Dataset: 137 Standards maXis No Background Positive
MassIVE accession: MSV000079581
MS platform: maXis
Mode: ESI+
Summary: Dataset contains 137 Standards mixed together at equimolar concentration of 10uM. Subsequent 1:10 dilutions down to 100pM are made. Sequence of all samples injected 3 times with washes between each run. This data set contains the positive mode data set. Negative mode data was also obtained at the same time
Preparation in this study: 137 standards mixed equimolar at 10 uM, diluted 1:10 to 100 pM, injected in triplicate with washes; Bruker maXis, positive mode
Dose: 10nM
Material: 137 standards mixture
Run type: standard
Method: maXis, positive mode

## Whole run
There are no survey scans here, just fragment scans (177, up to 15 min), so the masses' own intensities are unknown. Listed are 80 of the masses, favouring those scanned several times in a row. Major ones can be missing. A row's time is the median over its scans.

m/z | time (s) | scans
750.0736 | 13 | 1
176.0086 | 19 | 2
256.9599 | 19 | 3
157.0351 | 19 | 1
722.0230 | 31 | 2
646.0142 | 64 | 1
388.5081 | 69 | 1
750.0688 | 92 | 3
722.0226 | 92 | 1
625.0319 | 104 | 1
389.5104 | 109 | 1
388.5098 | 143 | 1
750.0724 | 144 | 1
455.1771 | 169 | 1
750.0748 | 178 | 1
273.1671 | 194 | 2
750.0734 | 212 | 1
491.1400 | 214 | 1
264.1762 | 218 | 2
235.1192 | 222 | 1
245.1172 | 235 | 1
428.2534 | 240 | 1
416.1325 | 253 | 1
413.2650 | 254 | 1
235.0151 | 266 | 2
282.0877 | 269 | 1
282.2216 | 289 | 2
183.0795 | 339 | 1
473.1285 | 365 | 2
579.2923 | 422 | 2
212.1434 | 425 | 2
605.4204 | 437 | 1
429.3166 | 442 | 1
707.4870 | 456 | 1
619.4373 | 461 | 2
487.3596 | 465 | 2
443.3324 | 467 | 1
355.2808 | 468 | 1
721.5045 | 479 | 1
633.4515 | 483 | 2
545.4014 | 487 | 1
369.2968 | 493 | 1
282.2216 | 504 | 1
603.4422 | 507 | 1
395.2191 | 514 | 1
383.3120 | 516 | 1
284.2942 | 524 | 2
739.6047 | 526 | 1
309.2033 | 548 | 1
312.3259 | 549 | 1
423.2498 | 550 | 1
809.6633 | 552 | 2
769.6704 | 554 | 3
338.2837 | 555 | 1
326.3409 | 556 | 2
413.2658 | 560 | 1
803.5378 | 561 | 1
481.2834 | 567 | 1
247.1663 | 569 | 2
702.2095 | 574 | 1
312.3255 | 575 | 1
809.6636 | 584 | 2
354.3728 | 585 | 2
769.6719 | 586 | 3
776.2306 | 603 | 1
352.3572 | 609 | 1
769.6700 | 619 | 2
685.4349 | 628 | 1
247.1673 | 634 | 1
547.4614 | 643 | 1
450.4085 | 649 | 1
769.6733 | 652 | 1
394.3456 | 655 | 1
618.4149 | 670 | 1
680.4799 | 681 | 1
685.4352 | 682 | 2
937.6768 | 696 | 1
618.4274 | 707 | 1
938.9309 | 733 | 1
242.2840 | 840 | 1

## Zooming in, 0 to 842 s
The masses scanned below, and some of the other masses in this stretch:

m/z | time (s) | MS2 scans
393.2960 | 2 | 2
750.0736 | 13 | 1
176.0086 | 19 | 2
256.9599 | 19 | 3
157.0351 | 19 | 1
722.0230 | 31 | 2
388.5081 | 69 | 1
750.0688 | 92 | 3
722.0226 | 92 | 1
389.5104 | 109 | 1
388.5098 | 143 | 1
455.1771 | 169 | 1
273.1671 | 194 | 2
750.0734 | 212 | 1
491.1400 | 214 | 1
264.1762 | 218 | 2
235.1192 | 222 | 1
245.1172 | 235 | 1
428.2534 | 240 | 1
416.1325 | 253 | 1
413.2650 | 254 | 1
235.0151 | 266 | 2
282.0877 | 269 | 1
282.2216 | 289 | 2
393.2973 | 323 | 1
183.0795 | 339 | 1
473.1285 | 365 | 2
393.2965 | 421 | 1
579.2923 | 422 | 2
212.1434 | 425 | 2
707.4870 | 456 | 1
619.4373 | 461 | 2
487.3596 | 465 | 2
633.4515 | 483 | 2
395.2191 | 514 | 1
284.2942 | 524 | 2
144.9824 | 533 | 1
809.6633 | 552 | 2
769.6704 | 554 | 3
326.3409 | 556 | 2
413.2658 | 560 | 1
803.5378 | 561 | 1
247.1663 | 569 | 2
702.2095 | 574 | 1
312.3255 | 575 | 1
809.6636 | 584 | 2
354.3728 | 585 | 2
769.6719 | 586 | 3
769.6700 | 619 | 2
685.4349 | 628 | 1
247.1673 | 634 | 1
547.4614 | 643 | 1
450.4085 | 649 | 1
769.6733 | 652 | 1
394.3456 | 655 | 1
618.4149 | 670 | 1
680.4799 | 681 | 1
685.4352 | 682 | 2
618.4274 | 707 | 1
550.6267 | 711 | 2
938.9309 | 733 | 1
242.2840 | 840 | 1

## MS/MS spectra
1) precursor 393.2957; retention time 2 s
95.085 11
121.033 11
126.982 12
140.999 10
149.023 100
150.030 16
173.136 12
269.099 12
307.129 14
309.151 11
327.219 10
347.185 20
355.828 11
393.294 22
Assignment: Small ions: 95.085 C7H11+.

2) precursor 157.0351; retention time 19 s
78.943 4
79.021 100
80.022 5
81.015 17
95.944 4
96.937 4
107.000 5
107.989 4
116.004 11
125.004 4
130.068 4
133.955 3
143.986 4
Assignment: Composition C4H13O2S2+; not identified further. A better scan would help confirm this. Estimated probability 0.97.
Fragment ions: 79.021 = C2H7OS+ (C2H6OS lost)

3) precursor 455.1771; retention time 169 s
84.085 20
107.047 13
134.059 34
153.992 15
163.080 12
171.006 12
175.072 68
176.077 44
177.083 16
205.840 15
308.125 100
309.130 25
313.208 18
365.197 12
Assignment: [M+H]+ of C20H22N8O5; best candidate, uncertain: Methotrexate, CN(Cc1cnc2nc(=N)[nH]c(N)c2n1)c1ccc(C(=O)NC(CCC(=O)O)C(=O)O)cc1. Estimated probability 0.56. Likely class: Carboxylic acids and derivatives.
Ranked candidates for C20H22N8O5 [M+H]+: Methotrexate, CN(Cc1cnc2nc(=N)[nH]c(N)c2n1)c1ccc(C(=O)NC(CCC(=O)O)C(=O)O)cc1 56%; CN(Cc1cnc2c(N)nc(N)nc2n1)c1ccc(C(=O)NC(CCC(=O)O)C(=O)O)cc1 9%; something else 35%
Fragment ions: 365.197 = C19H23N7O+•; 107.047 = C5H5N3+•

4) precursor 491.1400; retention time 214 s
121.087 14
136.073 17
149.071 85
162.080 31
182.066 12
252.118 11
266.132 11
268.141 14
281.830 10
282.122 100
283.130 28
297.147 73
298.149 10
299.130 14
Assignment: Best ion formula, uncertain: C22H27N4O5S2+. A better scan would help confirm this. Estimated probability 0.71.
Ranked candidates for C22H27N4O5S2 [M]+: COc1ccc2nc(-[n+]3cc(C)c(OC)c(C)c3CSSCC(NC(C)=O)C(=O)O)[nH]c2c1 24%; something else 76%
Fragment ions: 282.122 = C16H16N3O2+; 266.132 = C13H20N3OS+; 252.118 = C14H20O2S+•; 182.066 = C6H16NOS2+; 149.071 = C8H9N2O+

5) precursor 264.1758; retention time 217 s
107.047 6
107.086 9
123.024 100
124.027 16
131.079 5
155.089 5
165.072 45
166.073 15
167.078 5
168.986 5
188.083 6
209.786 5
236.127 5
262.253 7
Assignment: Best ion formula, uncertain: C16H23FNO+. Estimated probability 0.88. Likely class: Organooxygen compounds.
Fragment ions: 165.072 = C10H10FO+ (C6H13N lost)

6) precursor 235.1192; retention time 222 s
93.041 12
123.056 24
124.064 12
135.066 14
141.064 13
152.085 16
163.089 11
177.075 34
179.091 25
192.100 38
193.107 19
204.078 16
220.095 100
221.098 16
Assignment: [M+H]+ of C11H14N4O2, probably epirizole, COc1cc(C)nc(-n2nc(C)cc2OC)n1. A better scan would help confirm this. Estimated probability 0.77.
Ranked candidates for C11H14N4O2 [M+H]+: epirizole, COc1cc(C)nc(-n2nc(C)cc2OC)n1 77%; COc1cc(C)nc(-n2nc(OC)cc2C)n1 4%; something else 19%
Fragment ions: 220.095 = C10H12N4O2+•; 204.078 = C10H10N3O2+ (CH5N lost); 193.107 = C9H13N4O+ (C2H2O lost); 192.100 = C9H12N4O+•; 135.066 = C6H7N4+; 124.064 = C6H8N2O+•

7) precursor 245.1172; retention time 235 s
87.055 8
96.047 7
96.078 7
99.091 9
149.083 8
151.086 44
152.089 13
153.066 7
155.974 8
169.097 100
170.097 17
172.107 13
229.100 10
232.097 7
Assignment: Small ions: 99.091 C5H11N2+, 87.055 C3H7N2O+.

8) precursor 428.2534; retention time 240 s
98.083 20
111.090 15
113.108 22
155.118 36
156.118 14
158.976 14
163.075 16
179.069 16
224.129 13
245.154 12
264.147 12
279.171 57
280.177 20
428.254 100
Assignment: [M+H]+ of C24H33N3O4, probably Ranolazine, COc1ccccc1OCC(O)CN1CCN(CC(=O)Nc2c(C)cccc2C)CC1. Estimated probability 0.80. Likely class: Phenol ethers.
Ranked candidates for C24H33N3O4 [M+H]+: Ranolazine, COc1ccccc1OCC(O)CN1CCN(CC(=O)Nc2c(C)cccc2C)CC1 80%; COc1ccc(OCC(O)CN2CCN(CC(=O)Nc3c(C)cccc3C)CC2)cc1 8%; COc1cccc(OCC(O)CN2CCN(CC(=O)Nc3c(C)cccc3C)CC2)c1 5%; something else 7%
Fragment ions: 428.254 = C24H34N3O4+ precursor; 279.171 = C15H23N2O3+; 264.147 = C14H20N2O3+•; 245.154 = C16H21O2+; 224.129 = C12H18NO3+; 163.075 = C10H11O2+; 155.118 = C8H15N2O+

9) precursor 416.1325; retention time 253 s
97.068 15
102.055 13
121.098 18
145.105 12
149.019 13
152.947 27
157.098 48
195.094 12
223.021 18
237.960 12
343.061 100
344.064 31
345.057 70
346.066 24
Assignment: Small ions: 102.055 C4H8NO2+.

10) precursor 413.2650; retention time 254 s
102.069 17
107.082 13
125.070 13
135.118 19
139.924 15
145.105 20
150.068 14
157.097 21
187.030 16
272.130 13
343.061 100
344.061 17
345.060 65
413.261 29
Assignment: Best ion formula, uncertain: C24H38NaO4+. The call may need more than this one scan. Much of the strong signal is not assigned to this ion.

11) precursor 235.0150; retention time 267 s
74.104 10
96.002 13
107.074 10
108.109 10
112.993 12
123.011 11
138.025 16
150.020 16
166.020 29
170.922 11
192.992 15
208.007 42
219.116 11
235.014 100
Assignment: Composition C8H6F3N2OS+; not identified further.

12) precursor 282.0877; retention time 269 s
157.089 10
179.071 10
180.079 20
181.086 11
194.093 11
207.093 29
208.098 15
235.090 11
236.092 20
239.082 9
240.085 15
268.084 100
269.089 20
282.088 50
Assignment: [M+H]+ of C15H11N3O3, probably Nitrazepam, O=C1CN=C(c2ccccc2)c2cc([N+](=O)[O-])ccc2N1.

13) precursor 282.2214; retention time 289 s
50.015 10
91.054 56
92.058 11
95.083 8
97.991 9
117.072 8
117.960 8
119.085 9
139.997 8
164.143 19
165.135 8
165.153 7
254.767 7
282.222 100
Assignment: [M+H]+ of C20H27N; best candidate, uncertain: Alverine, CCN(CCCc1ccccc1)CCCc1ccccc1.

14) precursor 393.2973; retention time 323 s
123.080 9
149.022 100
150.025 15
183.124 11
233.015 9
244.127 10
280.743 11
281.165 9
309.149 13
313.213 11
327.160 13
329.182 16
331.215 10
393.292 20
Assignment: Best ion formula, uncertain: C22H42NaO4+. The call may need more than this one scan.

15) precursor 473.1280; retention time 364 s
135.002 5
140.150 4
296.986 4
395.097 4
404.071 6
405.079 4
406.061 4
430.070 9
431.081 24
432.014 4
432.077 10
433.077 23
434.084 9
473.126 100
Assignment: [M+H]+ of C27H22Cl2N4; best candidate, uncertain: Clofazimine, CC(C)N=c1cc2n(-c3ccc(Cl)cc3)c3ccccc3nc-2cc1Nc1ccc(Cl)cc1.

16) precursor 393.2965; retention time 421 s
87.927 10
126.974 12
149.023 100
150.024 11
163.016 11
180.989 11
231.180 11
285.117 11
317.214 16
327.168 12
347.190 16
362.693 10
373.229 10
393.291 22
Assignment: Unassigned.

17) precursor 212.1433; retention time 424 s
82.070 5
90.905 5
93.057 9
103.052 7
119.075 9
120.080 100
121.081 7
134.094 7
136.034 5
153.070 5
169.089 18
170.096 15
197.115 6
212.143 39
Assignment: C15H18N+; most likely C15H17N as [M+H]+. No structure assigned. Estimated probability 0.95.
Ranked candidates for C15H17N [M+H]+: N-phenyl-4-propan-2-ylaniline, CC(C)c1ccc(Nc2ccccc2)cc1 14%; something else 86%
Fragment ions: 212.143 = C15H18N+ precursor; 170.096 = C12H12N+ (C3H6 lost); 169.089 = C12H11N+•; 153.070 = C12H9+ (C3H9N lost); 120.080 = C8H10N+ (C7H8 lost)

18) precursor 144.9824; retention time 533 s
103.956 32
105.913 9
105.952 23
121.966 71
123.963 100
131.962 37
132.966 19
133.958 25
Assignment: Likely inorganic or metal-containing ion. Estimated probability 0.80.

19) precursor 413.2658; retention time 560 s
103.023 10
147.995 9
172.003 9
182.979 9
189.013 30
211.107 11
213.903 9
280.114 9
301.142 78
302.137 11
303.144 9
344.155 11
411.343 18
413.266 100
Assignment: [M+Na]+ of C24H38O4; a weak lead is Dioctyl Phthalate, CCCCCCCCOC(=O)c1ccccc1C(=O)OCCCCCCCC or something close to it.

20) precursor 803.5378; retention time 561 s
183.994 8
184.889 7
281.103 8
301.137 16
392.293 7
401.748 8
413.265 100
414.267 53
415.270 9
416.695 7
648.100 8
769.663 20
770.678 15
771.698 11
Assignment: Appears at about the same time as scan 19, and the two masses fit one molecule, C24H38O4, as [M+Na]+ there and [2M+Na]+ here. The ion is then C48H76NaO8+.

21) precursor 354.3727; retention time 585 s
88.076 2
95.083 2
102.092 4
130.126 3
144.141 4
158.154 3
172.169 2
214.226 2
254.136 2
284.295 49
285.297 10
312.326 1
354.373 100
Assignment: [M+H]+ of C23H47NO; a weak lead is amylamine-C18:0, CCCCCCCCCCCCCCCCCC(=O)NCCCCC or something close to it. A better scan would help confirm this. Estimated probability 0.69.
Ranked candidates for C23H47NO [M+H]+: amylamine-C18:0, CCCCCCCCCCCCCCCCCC(=O)NCCCCC 13%; N-(3-methylbutyl)octadecanamide, CCCCCCCCCCCCCCCCCC(=O)NCCC(C)C 10%; N-undecyldodecanamide, CCCCCCCCCCCNC(=O)CCCCCCCCCCC 4%; something else 73%
Fragment ions: 354.373 = C23H48NO+ precursor; 284.295 = C18H38NO+ (C5H10 lost); 172.169 = C10H22NO+; 158.154 = C9H20NO+; 102.092 = C5H12NO+; 88.076 = C4H10NO+

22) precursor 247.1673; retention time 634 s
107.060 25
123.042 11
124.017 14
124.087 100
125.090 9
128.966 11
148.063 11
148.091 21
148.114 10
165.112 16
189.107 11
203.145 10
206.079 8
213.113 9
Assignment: Best ion formula, uncertain: C12H19N6+. The call may need more than this one scan. Estimated probability 0.76.
Fragment ions: 124.087 = C6H10N3+; 107.060 = C6H7N2+

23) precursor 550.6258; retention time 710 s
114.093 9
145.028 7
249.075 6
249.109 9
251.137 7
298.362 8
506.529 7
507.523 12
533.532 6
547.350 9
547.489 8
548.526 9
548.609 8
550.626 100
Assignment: Best ion formula, uncertain: C38H80N+. A better scan would help confirm this.

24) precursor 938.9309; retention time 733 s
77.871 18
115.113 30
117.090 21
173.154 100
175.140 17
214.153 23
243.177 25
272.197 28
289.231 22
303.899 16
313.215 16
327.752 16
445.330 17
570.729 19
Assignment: Small ions: 173.154 C10H21O2+.

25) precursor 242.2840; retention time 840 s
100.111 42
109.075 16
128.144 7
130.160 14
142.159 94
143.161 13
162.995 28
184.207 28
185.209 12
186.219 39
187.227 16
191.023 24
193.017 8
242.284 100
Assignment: Composition C16H36N+; not identified further. Estimated probability 1.00. Likely class: Organonitrogen compounds.
Fragment ions: 242.284 = C16H36N+ precursor; 184.207 = C12H26N+ (C4H10 lost); 142.159 = C9H20N+; 130.160 = C8H20N+; 128.144 = C8H18N+; 100.111 = C6H14N+

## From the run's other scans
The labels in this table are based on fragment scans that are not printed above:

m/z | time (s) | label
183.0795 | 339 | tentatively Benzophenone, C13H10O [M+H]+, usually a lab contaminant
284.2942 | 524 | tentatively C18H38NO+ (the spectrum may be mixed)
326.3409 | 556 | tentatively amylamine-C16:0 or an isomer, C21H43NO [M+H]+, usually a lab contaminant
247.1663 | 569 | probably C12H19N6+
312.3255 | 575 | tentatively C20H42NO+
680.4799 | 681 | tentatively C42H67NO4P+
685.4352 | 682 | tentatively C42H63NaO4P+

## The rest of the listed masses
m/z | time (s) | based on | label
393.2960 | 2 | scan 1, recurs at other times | unknown (perhaps background, or a peak's tail)
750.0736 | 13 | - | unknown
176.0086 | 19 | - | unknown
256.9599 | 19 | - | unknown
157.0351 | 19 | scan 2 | probably C4H13O2S2+
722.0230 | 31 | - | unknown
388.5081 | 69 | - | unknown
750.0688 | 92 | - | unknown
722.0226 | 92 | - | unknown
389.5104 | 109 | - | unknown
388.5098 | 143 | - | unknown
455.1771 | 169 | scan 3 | tentatively Methotrexate, C20H22N8O5 [M+H]+
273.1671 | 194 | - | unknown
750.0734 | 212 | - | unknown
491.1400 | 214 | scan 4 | tentatively C22H27N4O5S2+
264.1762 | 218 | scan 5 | tentatively C16H23FNO+
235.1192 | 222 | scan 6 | likely epirizole, C11H14N4O2 [M+H]+
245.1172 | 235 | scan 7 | unknown
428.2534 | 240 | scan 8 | likely Ranolazine, C24H33N3O4 [M+H]+
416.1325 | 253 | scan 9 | unknown
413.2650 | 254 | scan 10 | tentatively C24H38NaO4+ (the spectrum may be mixed)
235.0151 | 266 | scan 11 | probably C8H6F3N2OS+
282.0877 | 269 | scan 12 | likely Nitrazepam, C15H11N3O3 [M+H]+
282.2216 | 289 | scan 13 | tentatively Alverine, C20H27N [M+H]+
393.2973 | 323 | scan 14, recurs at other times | tentatively C22H42NaO4+ (perhaps background, or a peak's tail)
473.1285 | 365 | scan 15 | tentatively Clofazimine, C27H22Cl2N4 [M+H]+
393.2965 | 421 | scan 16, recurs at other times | unknown (perhaps background, or a peak's tail)
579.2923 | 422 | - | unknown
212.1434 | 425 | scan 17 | probably C15H17N [M+H]+
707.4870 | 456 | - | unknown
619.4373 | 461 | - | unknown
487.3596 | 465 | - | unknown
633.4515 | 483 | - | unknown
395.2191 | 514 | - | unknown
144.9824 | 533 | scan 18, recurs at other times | probably an inorganic or metal-containing ion (perhaps background, or a peak's tail)
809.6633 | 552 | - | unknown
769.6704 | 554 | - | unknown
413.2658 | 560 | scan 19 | tentatively Dioctyl Phthalate or an isomer, C24H38O4 [M+Na]+, usually a lab contaminant
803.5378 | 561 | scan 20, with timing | probably [2M+Na]+ of the molecule that gives 413.2658 (tentatively Dioctyl Phthalate or an isomer), usually a lab contaminant
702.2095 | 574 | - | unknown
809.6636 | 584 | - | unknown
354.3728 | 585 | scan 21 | tentatively amylamine-C18:0 or an isomer, C23H47NO [M+H]+
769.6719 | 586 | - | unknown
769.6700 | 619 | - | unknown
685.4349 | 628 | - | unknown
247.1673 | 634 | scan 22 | tentatively C12H19N6+
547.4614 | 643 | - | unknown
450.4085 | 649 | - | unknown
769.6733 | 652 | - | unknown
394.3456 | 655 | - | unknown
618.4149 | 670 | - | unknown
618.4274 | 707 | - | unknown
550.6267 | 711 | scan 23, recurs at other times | tentatively C38H80N+ (perhaps background, or a peak's tail)
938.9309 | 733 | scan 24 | unknown
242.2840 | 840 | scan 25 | C16H36N+

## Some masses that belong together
- At 560 s, 2 masses probably come from one molecule, tentatively Dioctyl Phthalate or an isomer (C24H38O4), usually a lab contaminant: 413.2658 [M+Na]+ and 803.5378 [2M+Na]+.